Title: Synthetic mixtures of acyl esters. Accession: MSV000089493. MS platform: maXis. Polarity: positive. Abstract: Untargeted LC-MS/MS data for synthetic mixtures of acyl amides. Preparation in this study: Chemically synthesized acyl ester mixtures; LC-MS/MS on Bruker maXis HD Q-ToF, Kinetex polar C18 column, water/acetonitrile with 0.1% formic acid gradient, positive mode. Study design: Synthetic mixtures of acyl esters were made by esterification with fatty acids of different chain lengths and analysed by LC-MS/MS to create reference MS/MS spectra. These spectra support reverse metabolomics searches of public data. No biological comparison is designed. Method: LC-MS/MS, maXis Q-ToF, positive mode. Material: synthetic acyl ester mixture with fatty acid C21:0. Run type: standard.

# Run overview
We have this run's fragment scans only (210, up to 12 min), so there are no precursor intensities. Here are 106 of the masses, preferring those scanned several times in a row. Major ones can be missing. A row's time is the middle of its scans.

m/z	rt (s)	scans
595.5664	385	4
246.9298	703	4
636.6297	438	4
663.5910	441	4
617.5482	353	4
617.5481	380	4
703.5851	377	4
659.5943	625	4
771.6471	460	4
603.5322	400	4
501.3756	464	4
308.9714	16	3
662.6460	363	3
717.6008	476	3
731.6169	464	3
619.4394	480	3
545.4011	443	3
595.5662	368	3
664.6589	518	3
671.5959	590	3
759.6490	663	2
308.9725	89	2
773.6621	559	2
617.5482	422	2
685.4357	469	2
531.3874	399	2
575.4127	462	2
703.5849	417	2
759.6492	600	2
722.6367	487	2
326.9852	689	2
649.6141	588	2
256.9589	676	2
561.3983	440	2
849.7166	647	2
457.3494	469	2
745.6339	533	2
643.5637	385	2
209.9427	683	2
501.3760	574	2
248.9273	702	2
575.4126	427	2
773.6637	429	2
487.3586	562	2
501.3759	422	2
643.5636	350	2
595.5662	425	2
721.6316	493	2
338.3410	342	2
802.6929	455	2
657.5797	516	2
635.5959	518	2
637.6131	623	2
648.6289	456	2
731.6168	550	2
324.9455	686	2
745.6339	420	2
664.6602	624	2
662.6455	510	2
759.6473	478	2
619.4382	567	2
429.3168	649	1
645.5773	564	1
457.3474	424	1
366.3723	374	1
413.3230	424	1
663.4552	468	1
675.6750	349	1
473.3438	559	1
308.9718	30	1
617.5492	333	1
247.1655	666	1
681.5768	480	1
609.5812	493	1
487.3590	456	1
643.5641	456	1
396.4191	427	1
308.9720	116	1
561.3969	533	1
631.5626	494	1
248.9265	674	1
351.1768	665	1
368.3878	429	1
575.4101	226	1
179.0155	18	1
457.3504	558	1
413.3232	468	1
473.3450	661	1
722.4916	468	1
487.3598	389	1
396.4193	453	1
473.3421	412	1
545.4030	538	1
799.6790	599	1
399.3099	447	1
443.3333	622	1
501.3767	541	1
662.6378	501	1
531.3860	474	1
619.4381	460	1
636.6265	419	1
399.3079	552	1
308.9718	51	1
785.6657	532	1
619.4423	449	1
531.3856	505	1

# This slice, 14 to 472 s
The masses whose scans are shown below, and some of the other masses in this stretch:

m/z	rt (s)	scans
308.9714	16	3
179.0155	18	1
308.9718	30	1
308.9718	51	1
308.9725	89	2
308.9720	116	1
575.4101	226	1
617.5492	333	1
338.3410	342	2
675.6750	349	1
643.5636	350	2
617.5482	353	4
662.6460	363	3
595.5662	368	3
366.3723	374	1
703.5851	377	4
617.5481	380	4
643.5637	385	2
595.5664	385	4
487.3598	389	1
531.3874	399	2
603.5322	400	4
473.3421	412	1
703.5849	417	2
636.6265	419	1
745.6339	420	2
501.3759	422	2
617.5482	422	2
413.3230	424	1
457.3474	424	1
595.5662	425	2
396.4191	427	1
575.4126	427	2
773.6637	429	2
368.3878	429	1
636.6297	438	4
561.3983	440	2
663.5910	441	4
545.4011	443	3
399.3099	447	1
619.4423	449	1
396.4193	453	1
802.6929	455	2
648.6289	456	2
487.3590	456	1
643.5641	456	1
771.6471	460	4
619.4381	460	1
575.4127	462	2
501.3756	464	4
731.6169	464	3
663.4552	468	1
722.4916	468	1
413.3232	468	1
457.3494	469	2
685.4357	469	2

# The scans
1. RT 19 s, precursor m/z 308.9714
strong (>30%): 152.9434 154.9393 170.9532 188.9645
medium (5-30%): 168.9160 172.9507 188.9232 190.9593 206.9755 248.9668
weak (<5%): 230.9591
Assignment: Reads as inorganic or metal-containing ion. (p = 0.80)

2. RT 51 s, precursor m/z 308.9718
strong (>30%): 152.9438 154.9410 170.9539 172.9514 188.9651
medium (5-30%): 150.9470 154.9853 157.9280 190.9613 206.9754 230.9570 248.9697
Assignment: Reads as inorganic or metal-containing ion. (p = 0.80)

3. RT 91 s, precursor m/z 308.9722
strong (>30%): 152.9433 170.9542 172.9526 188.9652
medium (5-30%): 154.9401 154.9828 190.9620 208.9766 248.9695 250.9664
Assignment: Reads as inorganic or metal-containing ion. (p = 0.80)

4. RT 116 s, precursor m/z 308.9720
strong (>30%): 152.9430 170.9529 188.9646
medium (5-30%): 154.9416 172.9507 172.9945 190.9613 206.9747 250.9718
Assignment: Reads as inorganic or metal-containing ion. (p = 0.80)

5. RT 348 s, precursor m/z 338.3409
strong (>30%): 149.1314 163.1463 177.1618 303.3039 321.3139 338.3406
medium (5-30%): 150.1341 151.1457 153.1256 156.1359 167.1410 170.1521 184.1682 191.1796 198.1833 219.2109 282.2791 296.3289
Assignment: The ion is C22H44NO+. A better scan would help confirm this.

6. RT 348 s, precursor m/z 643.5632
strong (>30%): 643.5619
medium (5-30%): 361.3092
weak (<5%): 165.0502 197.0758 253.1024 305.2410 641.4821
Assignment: Tentative composition C40H76NaO4+.

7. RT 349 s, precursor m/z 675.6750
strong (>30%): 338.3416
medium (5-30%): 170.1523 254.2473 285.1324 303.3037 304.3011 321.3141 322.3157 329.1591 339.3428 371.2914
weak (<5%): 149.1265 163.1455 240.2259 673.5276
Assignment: Ion C44H87N2O2+, likely [2M+H]+ of C22H43NO; structure open. This ion alone may not settle the call. (p = 0.72).
Annotated peaks: 254.2473: C16H32NO+; 303.3037: C22H39+; 321.3141: C22H41O+; 338.3416: C22H44NO+

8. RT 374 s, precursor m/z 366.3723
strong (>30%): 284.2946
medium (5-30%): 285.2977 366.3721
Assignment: Tentatively N-cyclohexyloctadecanamide, CCCCCCCCCCCCCCCCCC(=O)NC1CCCCC1 or a related isomer (C24H47NO, [M+H]+). (p = 0.66).
Annotated peaks: 284.2946: C18H38NO+ loss of C6H10; 366.3721: precursor

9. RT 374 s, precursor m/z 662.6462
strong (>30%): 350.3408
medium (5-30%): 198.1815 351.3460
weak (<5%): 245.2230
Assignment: The ion is C43H84NO3+. (p = 0.91).
Annotated peaks: 350.3408: C23H44NO+

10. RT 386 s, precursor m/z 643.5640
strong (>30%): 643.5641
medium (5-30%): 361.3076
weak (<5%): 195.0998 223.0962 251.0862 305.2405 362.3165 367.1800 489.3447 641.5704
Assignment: Tentative composition C40H76NaO4+. (p = 0.58).
Annotated peaks: 195.0998: C9H16NaO3+; 361.3076: C22H42NaO2+; 643.5641: precursor

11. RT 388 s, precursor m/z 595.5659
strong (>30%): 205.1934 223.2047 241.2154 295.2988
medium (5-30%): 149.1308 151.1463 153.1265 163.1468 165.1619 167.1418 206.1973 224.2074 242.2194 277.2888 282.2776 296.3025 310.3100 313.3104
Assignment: The ion is C38H75O4+. (p = 1.00).
Annotated peaks: 153.1265: C10H17O+; 167.1418: C11H19O+; 223.2047: C15H27O+; 241.2154: C15H29O2+; 277.2888: C20H37+; 295.2988: C20H39O+; 313.3104: C20H41O2+

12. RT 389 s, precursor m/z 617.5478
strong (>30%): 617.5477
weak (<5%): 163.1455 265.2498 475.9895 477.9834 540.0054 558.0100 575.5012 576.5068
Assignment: Ion C38H74NaO4+, likely [M+Na]+ of C38H74O4; structure open. A better scan would help confirm this. (p = 0.73).
Annotated peaks: 265.2498: C16H34NaO+; 575.5012: C35H68NaO4+ loss of C3H6; 617.5477: precursor

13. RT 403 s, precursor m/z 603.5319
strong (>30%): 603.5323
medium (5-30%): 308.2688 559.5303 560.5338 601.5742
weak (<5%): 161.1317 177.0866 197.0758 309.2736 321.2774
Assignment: Reads as inorganic or metal-containing ion. (p = 0.80)

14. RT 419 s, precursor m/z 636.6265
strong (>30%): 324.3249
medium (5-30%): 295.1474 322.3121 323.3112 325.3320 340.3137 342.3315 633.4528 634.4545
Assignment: Ion C41H82NO3+, likely [M+H]+ of C41H81NO3; structure open. (p = 0.77).
Annotated peaks: 324.3249: C21H42NO+

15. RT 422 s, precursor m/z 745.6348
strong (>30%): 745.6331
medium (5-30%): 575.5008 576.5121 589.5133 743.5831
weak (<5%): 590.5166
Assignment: Ion C47H85O6+, likely [M+H]+ of C47H84O6; structure open. (p = 0.82).
Annotated peaks: 575.5008: C37H67O4+ loss of C10H18O2; 576.5121: C37H68O4+•; 745.6331: precursor

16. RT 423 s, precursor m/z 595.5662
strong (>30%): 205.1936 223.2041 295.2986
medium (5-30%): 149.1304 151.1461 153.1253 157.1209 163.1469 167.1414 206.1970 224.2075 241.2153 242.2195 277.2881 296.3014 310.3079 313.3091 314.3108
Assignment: The ion is C38H75O4+.

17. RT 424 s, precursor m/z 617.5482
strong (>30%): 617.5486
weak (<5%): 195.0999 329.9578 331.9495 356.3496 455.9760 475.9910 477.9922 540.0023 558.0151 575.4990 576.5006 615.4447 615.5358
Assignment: The ion is C38H74NaO4+. This ion alone may not settle the call.

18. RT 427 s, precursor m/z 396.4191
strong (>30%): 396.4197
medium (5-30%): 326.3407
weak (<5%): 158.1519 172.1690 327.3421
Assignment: Ion C26H54NO+, likely [M+H]+ of C26H53NO; structure open. (p = 0.99).
Annotated peaks: 172.1690: C10H22NO+; 326.3407: C21H44NO+ loss of C5H10; 396.4197: precursor

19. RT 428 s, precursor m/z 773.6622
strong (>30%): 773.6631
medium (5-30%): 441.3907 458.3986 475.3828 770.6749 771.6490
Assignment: Tentative composition C47H90NaO6+. This ion alone may not settle the call.

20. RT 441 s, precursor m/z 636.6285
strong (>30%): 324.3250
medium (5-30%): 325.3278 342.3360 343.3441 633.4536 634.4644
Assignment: Ion C41H82NO3+, likely [M+H]+ of C41H81NO3; structure open. (p = 0.79).
Annotated peaks: 324.3250: C21H42NO+; 342.3360: C21H44NO2+

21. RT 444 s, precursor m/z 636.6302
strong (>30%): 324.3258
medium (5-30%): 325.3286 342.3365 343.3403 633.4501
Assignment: Ion C41H82NO3+, likely [M+H]+ of C41H81NO3; structure open. (p = 0.79). Class: Fatty Acyls.
Annotated peaks: 324.3258: C21H42NO+; 342.3365: C21H44NO2+

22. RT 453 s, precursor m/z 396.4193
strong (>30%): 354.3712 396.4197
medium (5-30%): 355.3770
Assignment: The ion is C26H54NO+. (p = 1.00).
Annotated peaks: 354.3712: C23H48NO+ loss of C3H6; 396.4197: precursor

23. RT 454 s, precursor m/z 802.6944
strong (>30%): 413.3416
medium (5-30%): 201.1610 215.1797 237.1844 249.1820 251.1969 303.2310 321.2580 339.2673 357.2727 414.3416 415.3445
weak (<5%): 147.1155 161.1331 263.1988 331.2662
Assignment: Tentative composition C50H92NO6+. (p = 0.76).
Annotated peaks: 161.1331: C12H17+; 215.1797: C16H23+; 237.1844: C15H25O2+; 263.1988: C17H27O2+; 303.2310: C20H31O2+; 321.2580: C24H33+; 339.2673: C24H35O+; 413.3416: C28H45O2+

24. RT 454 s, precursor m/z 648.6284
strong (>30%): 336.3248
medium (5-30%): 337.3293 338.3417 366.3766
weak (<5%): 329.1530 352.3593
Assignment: Ion C42H82NO3+, likely [M+H]+ of C42H81NO3; structure open. (p = 0.84).
Annotated peaks: 336.3248: C22H42NO+; 338.3417: C22H44NO+

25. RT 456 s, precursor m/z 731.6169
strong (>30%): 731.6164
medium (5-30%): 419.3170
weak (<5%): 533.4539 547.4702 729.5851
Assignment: Tentative composition C44H84NaO6+. A better scan would help confirm this.

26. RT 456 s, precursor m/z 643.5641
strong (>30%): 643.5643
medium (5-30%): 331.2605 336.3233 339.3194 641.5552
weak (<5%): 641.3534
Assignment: Tentative composition C40H76NaO4+.

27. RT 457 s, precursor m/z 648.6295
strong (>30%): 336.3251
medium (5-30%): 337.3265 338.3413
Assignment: Tentative formulas, best first: C42H82NO3+, score 0.41.

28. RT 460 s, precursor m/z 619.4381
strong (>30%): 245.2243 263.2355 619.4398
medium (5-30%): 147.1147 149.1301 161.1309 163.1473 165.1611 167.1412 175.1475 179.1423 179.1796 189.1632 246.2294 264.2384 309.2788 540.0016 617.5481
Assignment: Small ions: 163.1473 C12H19+.

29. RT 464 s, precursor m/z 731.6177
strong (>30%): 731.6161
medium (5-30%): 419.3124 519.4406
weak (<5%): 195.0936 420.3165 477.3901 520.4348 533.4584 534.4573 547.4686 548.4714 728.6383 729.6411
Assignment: Tentative composition C44H84NaO6+. A better scan would help confirm this. (p = 0.74).
Annotated peaks: 419.3124: C24H44NaO4+; 477.3901: C28H54NaO4+; 519.4406: C33H59O4+; 731.6161: precursor

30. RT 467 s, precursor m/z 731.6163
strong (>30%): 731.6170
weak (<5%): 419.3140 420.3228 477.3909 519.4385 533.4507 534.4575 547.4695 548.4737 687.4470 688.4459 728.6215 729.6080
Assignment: Tentative composition C46H83O6+.
Annotated peaks: 419.3140: C26H43O4+; 420.3228: C26H44O4+•; 477.3909: C30H53O4+; 519.4385: C33H59O4+; 547.4695: C35H63O4+ loss of C11H20O2; 731.6170: precursor

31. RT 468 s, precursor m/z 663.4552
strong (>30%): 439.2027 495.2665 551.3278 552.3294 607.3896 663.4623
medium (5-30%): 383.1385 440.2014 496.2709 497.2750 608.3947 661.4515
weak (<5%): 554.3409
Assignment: Level 2: Tris(2,4-di-tert-butylphenyl)phosphate | C42H63O4P | [M+H]+ | CC(C)(C)c1ccc(OP(=O)(Oc2ccc(C(C)(C)C)cc2C(C)(C)C)Oc2ccc(C(C)(C)C)cc2C(C)(C)C)c(C(C)(C)C)c1.
Annotated peaks: 383.1385: C22H24O4P+; 439.2027: C26H32O4P+; 495.2665: C30H40O4P+ loss of C12H24; 551.3278: C34H48O4P+ loss of C8H16; 607.3896: C38H56O4P+ loss of C4H8

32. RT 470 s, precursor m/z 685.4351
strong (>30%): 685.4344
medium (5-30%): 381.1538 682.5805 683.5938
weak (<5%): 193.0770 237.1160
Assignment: Comes out with scan 31, and together they fit one molecule, C42H63O4P, as [M+H]+ there and [M+Na]+ here. That would make the ion C42H63NaO4P+.

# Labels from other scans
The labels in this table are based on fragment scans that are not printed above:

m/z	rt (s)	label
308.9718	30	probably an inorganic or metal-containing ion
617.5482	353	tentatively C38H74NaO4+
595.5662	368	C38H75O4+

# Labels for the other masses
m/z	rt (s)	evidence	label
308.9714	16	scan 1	probably an inorganic or metal-containing ion
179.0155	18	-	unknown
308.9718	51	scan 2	probably an inorganic or metal-containing ion
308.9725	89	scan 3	probably an inorganic or metal-containing ion
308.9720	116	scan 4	probably an inorganic or metal-containing ion
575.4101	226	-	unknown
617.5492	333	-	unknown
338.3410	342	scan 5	probably C22H44NO+
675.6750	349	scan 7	probably C22H43NO [2M+H]+
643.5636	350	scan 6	tentatively C40H76NaO4+
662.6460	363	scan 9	C43H84NO3+
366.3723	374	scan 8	tentatively N-cyclohexyloctadecanamide or an isomer, C24H47NO [M+H]+, usually a lab contaminant
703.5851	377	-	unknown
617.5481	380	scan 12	probably C38H74O4 [M+Na]+
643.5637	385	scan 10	tentatively C40H76NaO4+
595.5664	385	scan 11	C38H75O4+
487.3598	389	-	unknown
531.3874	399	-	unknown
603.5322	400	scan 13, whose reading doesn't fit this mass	unknown
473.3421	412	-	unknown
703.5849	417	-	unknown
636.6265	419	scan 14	probably C41H81NO3 [M+H]+
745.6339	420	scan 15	probably C47H84O6 [M+H]+
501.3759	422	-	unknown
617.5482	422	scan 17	probably C38H74NaO4+
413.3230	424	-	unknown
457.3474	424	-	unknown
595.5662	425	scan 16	probably C38H75O4+
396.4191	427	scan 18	probably C26H53NO [M+H]+
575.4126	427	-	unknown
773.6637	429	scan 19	tentatively C47H90NaO6+
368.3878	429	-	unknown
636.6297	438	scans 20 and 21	probably C41H81NO3 [M+H]+
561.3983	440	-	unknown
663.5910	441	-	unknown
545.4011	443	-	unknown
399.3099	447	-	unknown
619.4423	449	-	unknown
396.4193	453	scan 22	C26H54NO+
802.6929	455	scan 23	tentatively C50H92NO6+
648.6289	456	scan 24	probably C42H81NO3 [M+H]+
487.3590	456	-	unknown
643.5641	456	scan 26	tentatively C40H76NaO4+
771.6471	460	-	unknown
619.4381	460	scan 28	unknown
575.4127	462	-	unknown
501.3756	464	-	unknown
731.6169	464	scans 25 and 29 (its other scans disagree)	tentatively C44H84NaO6+
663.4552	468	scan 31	putatively Tris(2,4-di-tert-butylphenyl)phosphate, C42H63O4P [M+H]+, usually a lab contaminant
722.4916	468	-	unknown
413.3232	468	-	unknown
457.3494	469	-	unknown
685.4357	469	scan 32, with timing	probably [M+Na]+ of the molecule that gives 663.4552 (putatively Tris(2,4-di-tert-butylphenyl)phosphate), usually a lab contaminant

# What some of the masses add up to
- At 468 s, 2 masses probably come from one molecule, putatively Tris(2,4-di-tert-butylphenyl)phosphate (C42H63O4P), usually a lab contaminant: 663.4552 [M+H]+ and 685.4357 [M+Na]+.